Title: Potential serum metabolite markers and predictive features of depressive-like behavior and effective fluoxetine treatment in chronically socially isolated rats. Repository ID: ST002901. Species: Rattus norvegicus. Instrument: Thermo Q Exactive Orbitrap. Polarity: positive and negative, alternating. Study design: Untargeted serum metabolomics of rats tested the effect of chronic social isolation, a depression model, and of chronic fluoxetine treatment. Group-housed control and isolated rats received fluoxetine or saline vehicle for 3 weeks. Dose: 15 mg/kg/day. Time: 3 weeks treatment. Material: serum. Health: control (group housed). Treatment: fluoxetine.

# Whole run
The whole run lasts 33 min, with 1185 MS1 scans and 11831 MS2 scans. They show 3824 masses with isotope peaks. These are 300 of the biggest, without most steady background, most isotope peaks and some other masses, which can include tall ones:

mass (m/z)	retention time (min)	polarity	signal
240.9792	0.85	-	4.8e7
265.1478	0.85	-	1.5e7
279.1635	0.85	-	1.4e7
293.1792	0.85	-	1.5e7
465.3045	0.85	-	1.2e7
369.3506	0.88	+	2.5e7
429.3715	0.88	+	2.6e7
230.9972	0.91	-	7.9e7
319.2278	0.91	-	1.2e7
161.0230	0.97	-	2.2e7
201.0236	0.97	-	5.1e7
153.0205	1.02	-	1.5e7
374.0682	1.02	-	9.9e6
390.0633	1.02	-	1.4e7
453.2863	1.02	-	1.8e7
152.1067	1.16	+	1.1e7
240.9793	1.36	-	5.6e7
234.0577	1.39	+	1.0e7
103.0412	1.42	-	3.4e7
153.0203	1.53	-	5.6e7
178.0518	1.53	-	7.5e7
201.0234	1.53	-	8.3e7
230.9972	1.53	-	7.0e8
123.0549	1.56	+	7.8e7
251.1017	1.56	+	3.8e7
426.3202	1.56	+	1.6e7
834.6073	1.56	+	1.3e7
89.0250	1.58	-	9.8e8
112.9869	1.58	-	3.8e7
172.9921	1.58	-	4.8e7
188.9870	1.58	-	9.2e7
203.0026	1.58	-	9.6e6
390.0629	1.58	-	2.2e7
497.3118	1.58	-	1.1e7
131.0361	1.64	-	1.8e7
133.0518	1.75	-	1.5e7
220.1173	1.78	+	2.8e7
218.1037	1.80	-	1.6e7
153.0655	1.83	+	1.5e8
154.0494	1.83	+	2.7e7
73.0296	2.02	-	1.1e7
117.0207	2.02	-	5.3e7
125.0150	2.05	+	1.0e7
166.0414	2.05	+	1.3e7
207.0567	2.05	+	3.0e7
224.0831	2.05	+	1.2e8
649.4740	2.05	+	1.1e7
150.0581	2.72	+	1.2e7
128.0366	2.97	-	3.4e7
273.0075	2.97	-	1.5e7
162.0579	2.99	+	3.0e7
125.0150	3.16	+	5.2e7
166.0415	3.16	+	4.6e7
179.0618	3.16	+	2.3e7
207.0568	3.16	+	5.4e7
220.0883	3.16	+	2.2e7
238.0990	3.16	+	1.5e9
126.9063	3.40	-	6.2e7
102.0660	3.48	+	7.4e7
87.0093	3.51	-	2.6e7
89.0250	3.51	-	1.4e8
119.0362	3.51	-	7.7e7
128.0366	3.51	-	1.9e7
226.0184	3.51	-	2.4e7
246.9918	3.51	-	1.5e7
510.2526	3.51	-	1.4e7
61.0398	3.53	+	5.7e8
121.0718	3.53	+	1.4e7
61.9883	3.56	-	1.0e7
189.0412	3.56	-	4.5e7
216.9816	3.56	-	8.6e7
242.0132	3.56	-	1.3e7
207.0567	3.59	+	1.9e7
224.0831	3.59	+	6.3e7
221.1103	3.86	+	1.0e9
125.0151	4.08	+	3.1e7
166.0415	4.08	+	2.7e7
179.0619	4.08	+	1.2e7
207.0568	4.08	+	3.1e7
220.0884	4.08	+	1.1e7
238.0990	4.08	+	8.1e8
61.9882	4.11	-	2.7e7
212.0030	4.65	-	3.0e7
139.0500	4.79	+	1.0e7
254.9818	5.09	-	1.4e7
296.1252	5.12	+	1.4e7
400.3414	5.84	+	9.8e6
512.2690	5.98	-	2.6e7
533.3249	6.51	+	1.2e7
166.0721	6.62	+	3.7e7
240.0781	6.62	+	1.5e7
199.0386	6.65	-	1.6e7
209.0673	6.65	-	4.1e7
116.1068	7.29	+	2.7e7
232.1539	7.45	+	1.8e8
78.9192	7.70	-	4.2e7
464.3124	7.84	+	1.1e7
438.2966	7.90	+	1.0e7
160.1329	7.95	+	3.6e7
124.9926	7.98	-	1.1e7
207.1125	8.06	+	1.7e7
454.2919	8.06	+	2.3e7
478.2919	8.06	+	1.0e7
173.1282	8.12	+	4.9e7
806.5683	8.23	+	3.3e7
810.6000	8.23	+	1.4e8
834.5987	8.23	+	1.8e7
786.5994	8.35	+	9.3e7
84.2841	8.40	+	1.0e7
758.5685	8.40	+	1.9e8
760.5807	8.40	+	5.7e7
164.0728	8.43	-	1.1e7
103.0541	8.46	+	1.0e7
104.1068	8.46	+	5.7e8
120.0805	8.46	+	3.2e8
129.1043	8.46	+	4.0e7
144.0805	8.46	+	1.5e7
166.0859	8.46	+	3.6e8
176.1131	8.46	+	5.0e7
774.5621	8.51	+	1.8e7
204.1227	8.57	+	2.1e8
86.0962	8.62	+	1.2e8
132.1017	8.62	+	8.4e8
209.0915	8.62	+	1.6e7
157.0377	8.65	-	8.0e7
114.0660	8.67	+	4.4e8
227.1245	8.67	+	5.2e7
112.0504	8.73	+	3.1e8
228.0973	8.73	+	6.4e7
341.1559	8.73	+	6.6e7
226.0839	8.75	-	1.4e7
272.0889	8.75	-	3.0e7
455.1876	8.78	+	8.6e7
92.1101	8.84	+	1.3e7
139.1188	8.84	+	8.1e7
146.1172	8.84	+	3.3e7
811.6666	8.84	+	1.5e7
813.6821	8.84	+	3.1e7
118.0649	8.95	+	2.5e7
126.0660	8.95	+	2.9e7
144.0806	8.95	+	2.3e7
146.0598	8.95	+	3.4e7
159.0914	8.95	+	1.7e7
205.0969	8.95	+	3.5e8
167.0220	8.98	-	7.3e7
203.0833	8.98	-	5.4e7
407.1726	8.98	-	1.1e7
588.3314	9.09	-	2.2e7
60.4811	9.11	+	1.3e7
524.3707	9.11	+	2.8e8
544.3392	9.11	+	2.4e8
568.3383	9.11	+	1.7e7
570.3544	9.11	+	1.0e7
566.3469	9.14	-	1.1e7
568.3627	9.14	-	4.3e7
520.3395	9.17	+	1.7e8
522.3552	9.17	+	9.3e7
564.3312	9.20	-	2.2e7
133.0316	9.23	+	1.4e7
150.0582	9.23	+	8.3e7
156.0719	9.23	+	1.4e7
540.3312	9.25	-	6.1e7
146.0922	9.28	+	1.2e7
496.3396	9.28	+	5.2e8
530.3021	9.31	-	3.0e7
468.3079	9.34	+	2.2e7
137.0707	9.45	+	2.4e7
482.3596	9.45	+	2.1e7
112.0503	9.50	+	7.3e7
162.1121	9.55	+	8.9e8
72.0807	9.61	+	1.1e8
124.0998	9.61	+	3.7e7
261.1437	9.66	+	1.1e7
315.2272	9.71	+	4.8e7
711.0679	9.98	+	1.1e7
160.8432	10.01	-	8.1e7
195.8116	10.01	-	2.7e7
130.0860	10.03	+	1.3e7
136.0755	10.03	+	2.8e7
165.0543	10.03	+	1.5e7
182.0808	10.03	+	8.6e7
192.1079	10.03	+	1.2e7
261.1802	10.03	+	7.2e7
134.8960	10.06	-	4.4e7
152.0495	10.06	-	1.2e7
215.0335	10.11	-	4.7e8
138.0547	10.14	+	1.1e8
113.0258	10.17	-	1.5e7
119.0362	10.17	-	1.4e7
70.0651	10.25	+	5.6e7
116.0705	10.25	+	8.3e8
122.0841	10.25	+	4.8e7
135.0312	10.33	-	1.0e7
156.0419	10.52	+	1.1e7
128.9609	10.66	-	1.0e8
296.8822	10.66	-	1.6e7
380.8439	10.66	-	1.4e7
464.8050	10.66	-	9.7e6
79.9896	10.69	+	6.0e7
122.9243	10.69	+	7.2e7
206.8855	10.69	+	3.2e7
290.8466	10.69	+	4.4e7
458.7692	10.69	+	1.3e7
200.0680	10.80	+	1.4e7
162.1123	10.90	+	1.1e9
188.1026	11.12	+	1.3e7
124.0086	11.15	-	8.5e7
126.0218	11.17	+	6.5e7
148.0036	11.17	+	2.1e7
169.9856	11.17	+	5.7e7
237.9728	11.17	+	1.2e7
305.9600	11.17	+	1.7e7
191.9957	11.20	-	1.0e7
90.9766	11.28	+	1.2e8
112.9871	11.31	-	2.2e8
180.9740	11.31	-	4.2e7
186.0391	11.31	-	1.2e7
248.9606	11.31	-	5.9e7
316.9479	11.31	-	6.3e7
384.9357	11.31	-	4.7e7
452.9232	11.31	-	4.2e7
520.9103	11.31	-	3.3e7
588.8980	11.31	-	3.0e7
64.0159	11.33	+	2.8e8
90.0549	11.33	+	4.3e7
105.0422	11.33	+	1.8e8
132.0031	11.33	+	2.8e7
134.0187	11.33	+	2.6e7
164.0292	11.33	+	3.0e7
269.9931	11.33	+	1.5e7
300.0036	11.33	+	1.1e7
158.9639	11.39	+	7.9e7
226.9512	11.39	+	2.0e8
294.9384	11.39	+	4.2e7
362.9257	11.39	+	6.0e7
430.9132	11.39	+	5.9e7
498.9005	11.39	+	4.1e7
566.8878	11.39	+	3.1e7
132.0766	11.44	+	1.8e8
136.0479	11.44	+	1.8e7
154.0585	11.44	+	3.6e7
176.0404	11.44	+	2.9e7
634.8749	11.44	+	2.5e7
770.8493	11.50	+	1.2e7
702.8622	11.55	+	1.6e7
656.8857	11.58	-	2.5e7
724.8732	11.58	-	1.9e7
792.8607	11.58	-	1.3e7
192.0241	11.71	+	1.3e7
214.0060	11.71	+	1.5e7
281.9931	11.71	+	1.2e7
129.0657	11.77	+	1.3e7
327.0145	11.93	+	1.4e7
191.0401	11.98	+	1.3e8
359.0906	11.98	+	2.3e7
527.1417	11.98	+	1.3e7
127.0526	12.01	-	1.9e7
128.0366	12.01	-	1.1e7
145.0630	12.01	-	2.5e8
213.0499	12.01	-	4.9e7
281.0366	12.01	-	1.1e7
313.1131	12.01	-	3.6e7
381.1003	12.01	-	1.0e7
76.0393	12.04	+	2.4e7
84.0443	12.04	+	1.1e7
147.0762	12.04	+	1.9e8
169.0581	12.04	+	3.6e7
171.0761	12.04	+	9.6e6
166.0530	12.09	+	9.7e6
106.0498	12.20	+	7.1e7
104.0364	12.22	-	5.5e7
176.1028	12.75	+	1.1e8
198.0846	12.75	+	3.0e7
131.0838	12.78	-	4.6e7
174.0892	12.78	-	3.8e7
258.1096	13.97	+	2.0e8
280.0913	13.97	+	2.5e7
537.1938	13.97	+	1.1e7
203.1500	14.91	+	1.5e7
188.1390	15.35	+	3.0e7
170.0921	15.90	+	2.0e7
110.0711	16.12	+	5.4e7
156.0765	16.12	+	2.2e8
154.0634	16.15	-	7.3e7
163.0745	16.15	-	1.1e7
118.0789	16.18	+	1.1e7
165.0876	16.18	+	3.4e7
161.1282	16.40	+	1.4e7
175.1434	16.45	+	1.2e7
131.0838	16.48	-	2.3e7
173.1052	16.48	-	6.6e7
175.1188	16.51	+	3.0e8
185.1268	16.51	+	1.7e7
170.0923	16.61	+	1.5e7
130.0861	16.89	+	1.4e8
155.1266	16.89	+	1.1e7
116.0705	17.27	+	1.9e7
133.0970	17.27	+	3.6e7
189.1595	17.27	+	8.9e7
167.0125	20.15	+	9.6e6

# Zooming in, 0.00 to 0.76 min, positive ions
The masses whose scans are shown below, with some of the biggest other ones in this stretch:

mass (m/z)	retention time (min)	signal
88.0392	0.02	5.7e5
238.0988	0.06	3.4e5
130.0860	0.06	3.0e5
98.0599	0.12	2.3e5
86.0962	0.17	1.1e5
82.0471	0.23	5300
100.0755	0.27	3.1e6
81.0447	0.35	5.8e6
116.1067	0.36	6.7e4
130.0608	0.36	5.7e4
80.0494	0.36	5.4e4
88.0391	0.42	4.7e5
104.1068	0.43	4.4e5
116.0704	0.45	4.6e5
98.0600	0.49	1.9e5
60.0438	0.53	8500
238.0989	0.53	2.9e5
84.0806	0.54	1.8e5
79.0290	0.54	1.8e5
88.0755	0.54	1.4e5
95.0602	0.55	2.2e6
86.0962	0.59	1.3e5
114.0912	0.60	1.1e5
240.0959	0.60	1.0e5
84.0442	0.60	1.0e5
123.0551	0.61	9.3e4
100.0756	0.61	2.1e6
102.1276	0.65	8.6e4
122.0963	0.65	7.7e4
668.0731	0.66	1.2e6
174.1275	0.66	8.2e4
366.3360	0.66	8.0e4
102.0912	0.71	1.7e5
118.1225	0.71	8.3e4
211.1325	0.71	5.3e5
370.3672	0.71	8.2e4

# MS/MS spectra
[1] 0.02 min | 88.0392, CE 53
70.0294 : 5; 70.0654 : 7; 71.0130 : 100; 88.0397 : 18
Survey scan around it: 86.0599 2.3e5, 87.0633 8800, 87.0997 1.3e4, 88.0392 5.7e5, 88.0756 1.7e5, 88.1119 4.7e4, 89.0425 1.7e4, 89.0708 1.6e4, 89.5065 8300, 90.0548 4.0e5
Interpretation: Composition C3H6NO2+; not identified further.
Annotated peaks: 88.0397 C3H6NO2+ (precursor); 71.0130 C3H3O2+; 70.0294 C3H4NO+

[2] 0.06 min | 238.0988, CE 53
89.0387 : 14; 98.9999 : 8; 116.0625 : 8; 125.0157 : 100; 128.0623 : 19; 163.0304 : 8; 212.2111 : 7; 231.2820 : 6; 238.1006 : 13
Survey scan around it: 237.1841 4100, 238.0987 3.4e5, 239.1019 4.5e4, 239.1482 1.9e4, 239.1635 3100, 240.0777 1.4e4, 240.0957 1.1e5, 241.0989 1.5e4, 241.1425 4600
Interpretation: Composition C13H17ClNO+; not identified further.
Annotated peaks: 238.1006 C13H17ClNO+ (precursor); 128.0623 C10H8+•; 125.0157 C7H6Cl+; 98.9999 C5H4Cl+; 89.0387 C7H5+

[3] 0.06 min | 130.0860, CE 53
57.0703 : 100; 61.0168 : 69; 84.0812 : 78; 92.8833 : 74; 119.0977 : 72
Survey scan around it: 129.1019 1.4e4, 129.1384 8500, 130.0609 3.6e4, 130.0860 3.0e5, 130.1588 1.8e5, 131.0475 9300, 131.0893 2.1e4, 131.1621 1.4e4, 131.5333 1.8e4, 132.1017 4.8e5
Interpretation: Composition C6H12NO2+; not identified further.
Annotated peaks: 84.0812 C5H10N+; 57.0703 C4H9+
Possible structures for C6H11NO2 [M+H]+ (probability): NC(CC1CC1)C(=O)O: 0.06; Pipecolic acid, O=C(O)C1CCCCN1: 0.04; cycloleucine, NC1(C(=O)O)CCCC1: 0.03; none of these: 0.87

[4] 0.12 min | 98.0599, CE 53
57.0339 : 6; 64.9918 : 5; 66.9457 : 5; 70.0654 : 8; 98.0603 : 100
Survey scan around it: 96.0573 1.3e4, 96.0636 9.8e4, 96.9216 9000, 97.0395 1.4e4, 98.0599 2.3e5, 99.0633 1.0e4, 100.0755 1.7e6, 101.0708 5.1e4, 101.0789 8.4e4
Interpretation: Composition C5H8NO+; not identified further.
Annotated peaks: 98.0603 C5H8NO+ (precursor); 70.0654 C4H8N+; 57.0339 C3H5O+

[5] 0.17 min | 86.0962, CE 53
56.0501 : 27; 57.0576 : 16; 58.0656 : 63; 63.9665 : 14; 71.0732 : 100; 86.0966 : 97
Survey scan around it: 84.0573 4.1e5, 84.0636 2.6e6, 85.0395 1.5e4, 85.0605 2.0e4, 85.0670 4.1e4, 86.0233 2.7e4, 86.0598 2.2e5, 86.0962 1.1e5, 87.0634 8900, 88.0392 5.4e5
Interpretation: Composition C5H12N+; not identified further.
Annotated peaks: 86.0966 C5H12N+ (precursor); 58.0656 C3H8N+; 56.0501 C3H6N+

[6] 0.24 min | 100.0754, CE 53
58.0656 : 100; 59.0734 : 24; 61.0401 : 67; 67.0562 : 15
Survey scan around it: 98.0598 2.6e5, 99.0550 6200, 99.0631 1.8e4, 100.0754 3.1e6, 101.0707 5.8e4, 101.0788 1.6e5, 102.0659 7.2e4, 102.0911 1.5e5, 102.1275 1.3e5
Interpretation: Composition C5H10NO+; not identified further.
Annotated peaks: 58.0656 C3H8N+

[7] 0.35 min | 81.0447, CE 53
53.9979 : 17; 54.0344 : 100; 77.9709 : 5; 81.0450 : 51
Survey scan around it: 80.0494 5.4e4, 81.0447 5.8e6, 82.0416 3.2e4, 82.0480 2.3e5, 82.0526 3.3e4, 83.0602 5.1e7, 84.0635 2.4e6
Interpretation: Composition C4H5N2+; not identified further.
Annotated peaks: 81.0450 C4H5N2+ (precursor); 54.0344 C3H4N+
Possible structures for C4H4N2 [M+H]+ (probability): Pyrimidine, c1cncnc1: 0.08; Pyrazine, c1cnccn1: 0.08; none of these: 0.84

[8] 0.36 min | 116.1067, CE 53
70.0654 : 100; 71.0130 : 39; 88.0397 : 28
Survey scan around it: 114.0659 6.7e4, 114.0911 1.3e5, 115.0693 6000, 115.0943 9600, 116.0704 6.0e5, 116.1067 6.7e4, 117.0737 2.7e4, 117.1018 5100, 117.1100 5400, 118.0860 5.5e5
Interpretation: Composition C6H14NO+; not identified further.
Annotated peaks: 70.0654 C4H8N+

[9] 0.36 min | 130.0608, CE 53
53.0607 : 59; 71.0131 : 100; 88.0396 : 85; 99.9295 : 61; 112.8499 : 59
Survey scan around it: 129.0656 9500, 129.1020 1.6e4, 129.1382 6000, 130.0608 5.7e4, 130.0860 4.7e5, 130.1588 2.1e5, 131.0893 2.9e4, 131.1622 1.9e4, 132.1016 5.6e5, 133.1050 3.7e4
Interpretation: Best ion formula, uncertain: C4H8N3O2+. The spectrum may be mixed.
Annotated peaks: 88.0396 C3H6NO2+; 71.0131 C3H3O2+

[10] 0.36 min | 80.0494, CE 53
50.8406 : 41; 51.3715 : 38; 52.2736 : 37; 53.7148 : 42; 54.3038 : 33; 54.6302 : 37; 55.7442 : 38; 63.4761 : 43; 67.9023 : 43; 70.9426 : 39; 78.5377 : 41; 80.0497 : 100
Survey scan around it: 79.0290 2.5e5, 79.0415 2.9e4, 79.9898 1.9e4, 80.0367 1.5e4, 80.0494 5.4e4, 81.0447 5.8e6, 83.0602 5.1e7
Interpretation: Best ion formula, uncertain: C5H6N+. This ion alone may not settle the call. Some main peaks are unassigned, so the spectrum may be mixed.

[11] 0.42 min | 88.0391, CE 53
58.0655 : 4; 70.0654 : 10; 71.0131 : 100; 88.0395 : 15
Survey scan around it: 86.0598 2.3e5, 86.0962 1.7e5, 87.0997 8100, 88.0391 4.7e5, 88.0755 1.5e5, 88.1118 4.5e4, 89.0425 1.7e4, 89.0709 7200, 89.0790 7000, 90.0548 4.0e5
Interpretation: Composition C3H6NO2+; not identified further.
Annotated peaks: 88.0395 C3H6NO2+ (precursor); 71.0131 C3H3O2+

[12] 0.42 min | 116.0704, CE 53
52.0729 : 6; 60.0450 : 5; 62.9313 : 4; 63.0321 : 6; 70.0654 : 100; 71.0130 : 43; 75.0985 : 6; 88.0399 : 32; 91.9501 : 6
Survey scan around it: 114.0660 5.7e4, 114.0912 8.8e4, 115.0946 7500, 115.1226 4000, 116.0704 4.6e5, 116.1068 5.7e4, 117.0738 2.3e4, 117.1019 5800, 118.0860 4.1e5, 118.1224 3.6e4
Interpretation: Ion C5H10NO2+, likely [M+H]+ of C5H9NO2; structure open.
Annotated peaks: 88.0399 C3H6NO2+; 71.0130 C3H3O2+; 70.0654 C4H8N+; 60.0450 C2H6NO+
Possible structures for C5H9NO2 [M+H]+ (probability): Proline, O=C(O)C1CCCN1: 0.41; none of these: 0.59

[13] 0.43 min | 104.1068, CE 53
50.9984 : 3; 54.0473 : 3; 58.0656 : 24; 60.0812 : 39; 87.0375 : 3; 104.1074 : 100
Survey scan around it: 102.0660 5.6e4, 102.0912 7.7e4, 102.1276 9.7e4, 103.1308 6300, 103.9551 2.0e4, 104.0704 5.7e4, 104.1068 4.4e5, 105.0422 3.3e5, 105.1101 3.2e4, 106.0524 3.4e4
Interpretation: Composition C5H14NO+; not identified further.
Annotated peaks: 104.1074 C5H14NO+ (precursor); 60.0812 C3H10N+; 58.0656 C3H8N+

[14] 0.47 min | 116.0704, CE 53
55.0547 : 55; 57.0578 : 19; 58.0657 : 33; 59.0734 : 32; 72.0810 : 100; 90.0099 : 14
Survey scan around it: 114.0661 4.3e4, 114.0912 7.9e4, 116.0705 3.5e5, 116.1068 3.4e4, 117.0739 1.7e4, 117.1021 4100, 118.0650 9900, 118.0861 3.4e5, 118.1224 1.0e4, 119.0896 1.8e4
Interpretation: Composition C5H10NO2+; not identified further.
Annotated peaks: 72.0810 C4H10N+; 58.0657 C3H8N+; 55.0547 C4H7+

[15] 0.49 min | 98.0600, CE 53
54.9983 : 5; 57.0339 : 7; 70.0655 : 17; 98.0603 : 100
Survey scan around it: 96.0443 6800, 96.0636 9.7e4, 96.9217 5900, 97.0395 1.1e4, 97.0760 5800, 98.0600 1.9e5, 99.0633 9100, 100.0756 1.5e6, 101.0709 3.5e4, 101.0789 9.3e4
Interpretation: Composition C5H8NO+; not identified further.
Annotated peaks: 98.0603 C5H8NO+ (precursor); 70.0655 C4H8N+; 57.0339 C3H5O+

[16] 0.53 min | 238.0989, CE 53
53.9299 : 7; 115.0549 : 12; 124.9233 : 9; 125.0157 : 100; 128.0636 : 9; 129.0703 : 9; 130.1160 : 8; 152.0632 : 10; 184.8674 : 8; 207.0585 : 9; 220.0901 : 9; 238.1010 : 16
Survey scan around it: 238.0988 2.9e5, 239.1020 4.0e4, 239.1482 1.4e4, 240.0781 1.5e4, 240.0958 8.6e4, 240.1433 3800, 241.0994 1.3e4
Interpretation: Composition C13H17ClNO+; not identified further. Class: Benzene and substituted derivatives.
Annotated peaks: 238.1010 C13H17ClNO+ (precursor); 220.0901 C13H15ClN+; 207.0585 C12H12ClO+; 129.0703 C10H9+; 125.0157 C7H6Cl+; 115.0549 C9H7+

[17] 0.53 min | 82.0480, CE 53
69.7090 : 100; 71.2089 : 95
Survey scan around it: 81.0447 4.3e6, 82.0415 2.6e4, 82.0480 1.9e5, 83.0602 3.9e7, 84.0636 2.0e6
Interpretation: Composition C4H5N2+; not identified further. The selected precursor is its M+1 isotope peak.

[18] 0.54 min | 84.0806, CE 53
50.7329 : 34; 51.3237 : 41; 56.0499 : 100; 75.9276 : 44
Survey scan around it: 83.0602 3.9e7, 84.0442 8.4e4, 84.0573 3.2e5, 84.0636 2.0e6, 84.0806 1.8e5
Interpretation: Composition C5H10N+; not identified further. This scan alone may not settle the call. The spectrum may be mixed.

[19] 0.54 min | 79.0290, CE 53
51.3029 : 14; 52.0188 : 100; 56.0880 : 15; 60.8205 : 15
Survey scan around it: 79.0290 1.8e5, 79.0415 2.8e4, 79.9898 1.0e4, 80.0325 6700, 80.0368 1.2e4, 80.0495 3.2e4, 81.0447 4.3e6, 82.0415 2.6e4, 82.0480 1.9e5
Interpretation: Ion C4H3N2+, likely [M+H]+ of C4H2N2; structure open. This scan alone may not settle the call.
Annotated peaks: 52.0188 C3H2N+

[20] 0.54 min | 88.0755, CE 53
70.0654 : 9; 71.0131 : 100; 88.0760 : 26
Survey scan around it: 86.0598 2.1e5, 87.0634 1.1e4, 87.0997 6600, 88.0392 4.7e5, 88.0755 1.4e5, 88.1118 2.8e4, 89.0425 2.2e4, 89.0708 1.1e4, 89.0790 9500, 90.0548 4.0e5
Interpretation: Best ion formula, uncertain: C4H10NO+. Some main peaks are unassigned, so the spectrum may be mixed. The spectrum may be mixed.

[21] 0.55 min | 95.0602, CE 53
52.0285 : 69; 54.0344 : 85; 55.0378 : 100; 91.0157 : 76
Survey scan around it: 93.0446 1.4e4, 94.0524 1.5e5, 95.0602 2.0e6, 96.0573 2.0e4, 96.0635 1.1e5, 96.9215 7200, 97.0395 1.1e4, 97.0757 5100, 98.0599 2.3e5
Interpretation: Best ion formula, uncertain: C5H7N2+. Some main peaks are unassigned, so the spectrum may be mixed.

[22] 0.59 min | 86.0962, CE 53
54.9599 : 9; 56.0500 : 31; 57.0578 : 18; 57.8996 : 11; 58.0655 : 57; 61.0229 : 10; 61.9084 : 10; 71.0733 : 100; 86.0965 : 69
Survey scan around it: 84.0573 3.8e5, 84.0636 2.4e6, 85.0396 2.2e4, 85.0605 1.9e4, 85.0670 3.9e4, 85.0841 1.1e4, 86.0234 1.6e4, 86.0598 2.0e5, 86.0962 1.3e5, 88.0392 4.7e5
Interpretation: Composition C5H12N+; not identified further.
Annotated peaks: 86.0965 C5H12N+ (precursor); 58.0655 C3H8N+; 56.0500 C3H6N+

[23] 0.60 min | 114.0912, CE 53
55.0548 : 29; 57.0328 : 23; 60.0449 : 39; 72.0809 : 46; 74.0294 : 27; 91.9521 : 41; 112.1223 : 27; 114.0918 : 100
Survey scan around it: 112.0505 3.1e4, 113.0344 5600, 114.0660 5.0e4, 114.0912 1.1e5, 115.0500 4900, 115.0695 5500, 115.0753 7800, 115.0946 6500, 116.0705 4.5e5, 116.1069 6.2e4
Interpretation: Composition C6H12NO+; not identified further.
Annotated peaks: 114.0918 C6H12NO+ (precursor); 72.0809 C4H10N+; 60.0449 C2H6NO+; 57.0328 C3H5O+; 55.0548 C4H7+
Possible structures for C6H11NO [M+H]+ (probability): 5-ethyl-2-methyl-4,5-dihydro-1,3-oxazole, CCC1CN=C(C)O1: 0.09; N-acetylpyrrolidine, CC(=O)N1CCCC1: 0.05; 1-acetyl-2-methyl-Azetidine, CC(=O)N1CCC1C: 0.05; none of these: 0.81

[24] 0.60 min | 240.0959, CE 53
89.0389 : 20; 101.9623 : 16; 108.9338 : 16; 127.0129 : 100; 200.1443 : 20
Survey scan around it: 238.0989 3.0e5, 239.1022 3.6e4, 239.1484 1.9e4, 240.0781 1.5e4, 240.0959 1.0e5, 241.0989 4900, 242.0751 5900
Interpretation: Composition C13H17ClNO+; not identified further. The selected precursor is its M+2 isotope peak.

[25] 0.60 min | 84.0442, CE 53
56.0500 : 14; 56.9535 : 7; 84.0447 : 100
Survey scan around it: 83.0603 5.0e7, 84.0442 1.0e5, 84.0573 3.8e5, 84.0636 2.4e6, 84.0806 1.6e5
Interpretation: Ion C4H6NO+, likely [M+H]+ of C4H5NO; structure open. The spectrum may be mixed.
Annotated peaks: 84.0447 C4H6NO+ (precursor); 56.0500 C3H6N+

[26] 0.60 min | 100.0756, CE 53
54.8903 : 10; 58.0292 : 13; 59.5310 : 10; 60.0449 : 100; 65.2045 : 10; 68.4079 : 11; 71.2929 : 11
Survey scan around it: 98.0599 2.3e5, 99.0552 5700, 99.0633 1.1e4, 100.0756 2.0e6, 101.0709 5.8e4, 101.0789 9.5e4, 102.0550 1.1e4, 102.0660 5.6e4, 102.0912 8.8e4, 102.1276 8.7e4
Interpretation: Composition C5H10NO+; not identified further.
Annotated peaks: 60.0449 C2H6NO+; 58.0292 C2H4NO+

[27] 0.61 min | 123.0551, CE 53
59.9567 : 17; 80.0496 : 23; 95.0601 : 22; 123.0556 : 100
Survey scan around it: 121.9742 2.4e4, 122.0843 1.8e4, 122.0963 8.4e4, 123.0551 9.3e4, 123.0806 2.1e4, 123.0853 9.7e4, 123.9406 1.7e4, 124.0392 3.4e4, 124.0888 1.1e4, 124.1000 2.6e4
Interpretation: Ion C6H7N2O+, likely [M+H]+ of C6H6N2O; structure open. The spectrum may be mixed.
Annotated peaks: 123.0556 C6H7N2O+ (precursor); 95.0601 C5H7N2+; 80.0496 C5H6N+

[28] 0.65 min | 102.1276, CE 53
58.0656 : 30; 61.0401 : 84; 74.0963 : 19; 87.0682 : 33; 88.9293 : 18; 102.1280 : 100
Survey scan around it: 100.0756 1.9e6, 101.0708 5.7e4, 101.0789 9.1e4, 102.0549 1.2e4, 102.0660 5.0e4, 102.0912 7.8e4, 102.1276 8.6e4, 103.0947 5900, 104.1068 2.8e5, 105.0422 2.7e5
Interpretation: Ion C6H16N+, likely [M+H]+ of C6H15N; structure open. The spectrum may be mixed.

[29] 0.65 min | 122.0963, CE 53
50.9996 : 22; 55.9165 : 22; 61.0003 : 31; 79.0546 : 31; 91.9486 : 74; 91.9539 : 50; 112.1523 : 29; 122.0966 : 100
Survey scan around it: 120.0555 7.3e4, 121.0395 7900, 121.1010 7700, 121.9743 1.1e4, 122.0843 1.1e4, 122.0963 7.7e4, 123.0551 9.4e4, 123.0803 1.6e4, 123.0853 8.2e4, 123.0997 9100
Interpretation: Best ion formula, uncertain: C8H12N+. Some main peaks are unassigned, so the spectrum may be mixed.

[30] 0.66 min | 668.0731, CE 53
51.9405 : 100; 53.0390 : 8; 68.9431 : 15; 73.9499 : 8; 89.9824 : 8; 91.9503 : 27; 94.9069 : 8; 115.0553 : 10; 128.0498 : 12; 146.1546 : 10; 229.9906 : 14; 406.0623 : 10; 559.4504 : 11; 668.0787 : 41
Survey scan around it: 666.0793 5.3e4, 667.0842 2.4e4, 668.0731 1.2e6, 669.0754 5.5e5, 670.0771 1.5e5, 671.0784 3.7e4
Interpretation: Likely inorganic or metal-containing ion.

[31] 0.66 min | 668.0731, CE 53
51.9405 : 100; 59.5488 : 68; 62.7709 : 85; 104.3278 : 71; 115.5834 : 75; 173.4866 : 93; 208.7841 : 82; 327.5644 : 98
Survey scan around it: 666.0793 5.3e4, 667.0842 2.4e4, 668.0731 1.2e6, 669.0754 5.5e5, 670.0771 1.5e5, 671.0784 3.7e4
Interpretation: Likely inorganic or metal-containing ion. This scan alone may not settle the call.

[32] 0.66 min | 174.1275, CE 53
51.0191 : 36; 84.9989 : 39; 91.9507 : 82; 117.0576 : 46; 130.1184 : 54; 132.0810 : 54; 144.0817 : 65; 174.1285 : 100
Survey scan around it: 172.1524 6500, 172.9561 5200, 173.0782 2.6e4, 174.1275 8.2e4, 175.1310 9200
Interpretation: Composition C12H16N+; not identified further.

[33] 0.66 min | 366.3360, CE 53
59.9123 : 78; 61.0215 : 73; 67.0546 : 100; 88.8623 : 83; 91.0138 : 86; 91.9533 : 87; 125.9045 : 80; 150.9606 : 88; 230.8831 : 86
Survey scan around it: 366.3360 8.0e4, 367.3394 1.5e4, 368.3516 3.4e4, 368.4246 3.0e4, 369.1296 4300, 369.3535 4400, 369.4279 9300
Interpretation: Best ion formula, uncertain: C23H44NO2+. Some main peaks are unassigned, so the spectrum may be mixed.

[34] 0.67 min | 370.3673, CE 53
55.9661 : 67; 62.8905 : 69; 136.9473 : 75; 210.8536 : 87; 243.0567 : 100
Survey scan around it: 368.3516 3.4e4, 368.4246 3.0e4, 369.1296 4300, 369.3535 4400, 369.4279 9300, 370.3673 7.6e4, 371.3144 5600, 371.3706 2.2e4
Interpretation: Best ion formula, uncertain: C23H48NO2+. This scan alone may not settle the call. Some main peaks are unassigned, so the spectrum may be mixed.

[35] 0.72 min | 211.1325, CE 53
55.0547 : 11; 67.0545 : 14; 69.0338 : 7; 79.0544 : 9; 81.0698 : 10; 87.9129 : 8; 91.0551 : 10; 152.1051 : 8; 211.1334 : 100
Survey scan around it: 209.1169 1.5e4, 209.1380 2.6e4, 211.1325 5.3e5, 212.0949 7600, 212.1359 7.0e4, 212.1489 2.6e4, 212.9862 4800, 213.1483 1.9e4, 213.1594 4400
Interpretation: Ion C12H19O3+, likely [M+H]+ of C12H18O3; structure open.
Annotated peaks: 211.1334 C12H19O3+ (precursor); 91.0551 C7H7+; 81.0698 C6H9+; 79.0544 C6H7+; 69.0338 C4H5O+; 67.0545 C5H7+; 55.0547 C4H7+

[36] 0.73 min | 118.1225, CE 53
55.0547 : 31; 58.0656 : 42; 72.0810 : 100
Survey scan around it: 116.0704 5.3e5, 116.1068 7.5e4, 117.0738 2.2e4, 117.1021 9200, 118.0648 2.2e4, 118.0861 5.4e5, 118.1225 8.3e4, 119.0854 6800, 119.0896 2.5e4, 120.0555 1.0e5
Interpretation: Composition C6H16NO+; not identified further.
Annotated peaks: 72.0810 C4H10N+; 58.0656 C3H8N+; 55.0547 C4H7+
Possible structures for C6H16NO [M]+ (probability): 2-methylcholine, CC(O)C[N+](C)(C)C: 0.10; none of these: 0.90

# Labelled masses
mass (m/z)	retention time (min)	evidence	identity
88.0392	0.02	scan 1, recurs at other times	C3H6NO2+ (perhaps background, or a peak's tail)
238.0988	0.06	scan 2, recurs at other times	C13H17ClNO+ (perhaps background, or a peak's tail)
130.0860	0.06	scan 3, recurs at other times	C6H12NO2+ (perhaps background, or a peak's tail)
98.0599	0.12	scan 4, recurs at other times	C5H8NO+ (perhaps background, or a peak's tail)
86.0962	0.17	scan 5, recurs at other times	C5H12N+ (perhaps background, or a peak's tail)
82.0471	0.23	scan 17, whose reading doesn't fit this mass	unassigned
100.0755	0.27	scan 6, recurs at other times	C5H10NO+ (perhaps background, or a peak's tail)
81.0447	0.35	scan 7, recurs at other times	C4H5N2+ (perhaps background, or a peak's tail)
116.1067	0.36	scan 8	C6H14NO+
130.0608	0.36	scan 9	tentatively C4H8N3O2+ (the spectrum may be mixed)
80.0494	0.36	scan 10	tentatively C5H6N+ (the spectrum may be mixed)
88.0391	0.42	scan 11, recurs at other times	C3H6NO2+ (perhaps background, or a peak's tail)
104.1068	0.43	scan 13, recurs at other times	C5H14NO+ (perhaps background, or a peak's tail)
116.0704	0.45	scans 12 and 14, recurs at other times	probably C5H9NO2 [M+H]+ (perhaps background, or a peak's tail)
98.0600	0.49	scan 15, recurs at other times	C5H8NO+ (perhaps background, or a peak's tail)
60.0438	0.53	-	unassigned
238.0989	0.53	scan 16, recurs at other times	C13H17ClNO+ (perhaps background, or a peak's tail)
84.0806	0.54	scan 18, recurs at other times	probably C5H10N+ (the spectrum may be mixed) (perhaps background, or a peak's tail)
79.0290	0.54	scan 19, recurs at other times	probably C4H2N2 [M+H]+ (perhaps background, or a peak's tail)
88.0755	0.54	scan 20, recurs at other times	tentatively C4H10NO+ (the spectrum may be mixed) (perhaps background, or a peak's tail)
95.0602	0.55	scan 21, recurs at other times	tentatively C5H7N2+ (the spectrum may be mixed) (perhaps background, or a peak's tail)
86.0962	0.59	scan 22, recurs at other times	C5H12N+ (perhaps background, or a peak's tail)
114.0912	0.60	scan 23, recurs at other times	C6H12NO+ (perhaps background, or a peak's tail)
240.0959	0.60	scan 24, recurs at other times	perhaps an isotope peak of C13H17ClNO+ (perhaps background, or a peak's tail)
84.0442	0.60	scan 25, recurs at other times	probably C4H5NO [M+H]+ (the spectrum may be mixed) (perhaps background, or a peak's tail)
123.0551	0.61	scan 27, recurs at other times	probably C6H6N2O [M+H]+ (the spectrum may be mixed) (perhaps background, or a peak's tail)
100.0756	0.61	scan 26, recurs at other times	C5H10NO+ (perhaps background, or a peak's tail)
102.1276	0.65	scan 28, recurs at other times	probably C6H15N [M+H]+ (the spectrum may be mixed) (perhaps background, or a peak's tail)
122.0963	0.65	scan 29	tentatively C8H12N+ (the spectrum may be mixed)
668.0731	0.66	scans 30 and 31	probably an inorganic or metal-containing ion
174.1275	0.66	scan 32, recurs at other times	probably C12H16N+ (perhaps background, or a peak's tail)
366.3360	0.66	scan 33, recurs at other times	tentatively C23H44NO2+ (the spectrum may be mixed) (perhaps background, or a peak's tail)
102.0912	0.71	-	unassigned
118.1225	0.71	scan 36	C6H16NO+
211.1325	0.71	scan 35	probably C12H18O3 [M+H]+
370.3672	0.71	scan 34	tentatively C23H48NO2+ (the spectrum may be mixed)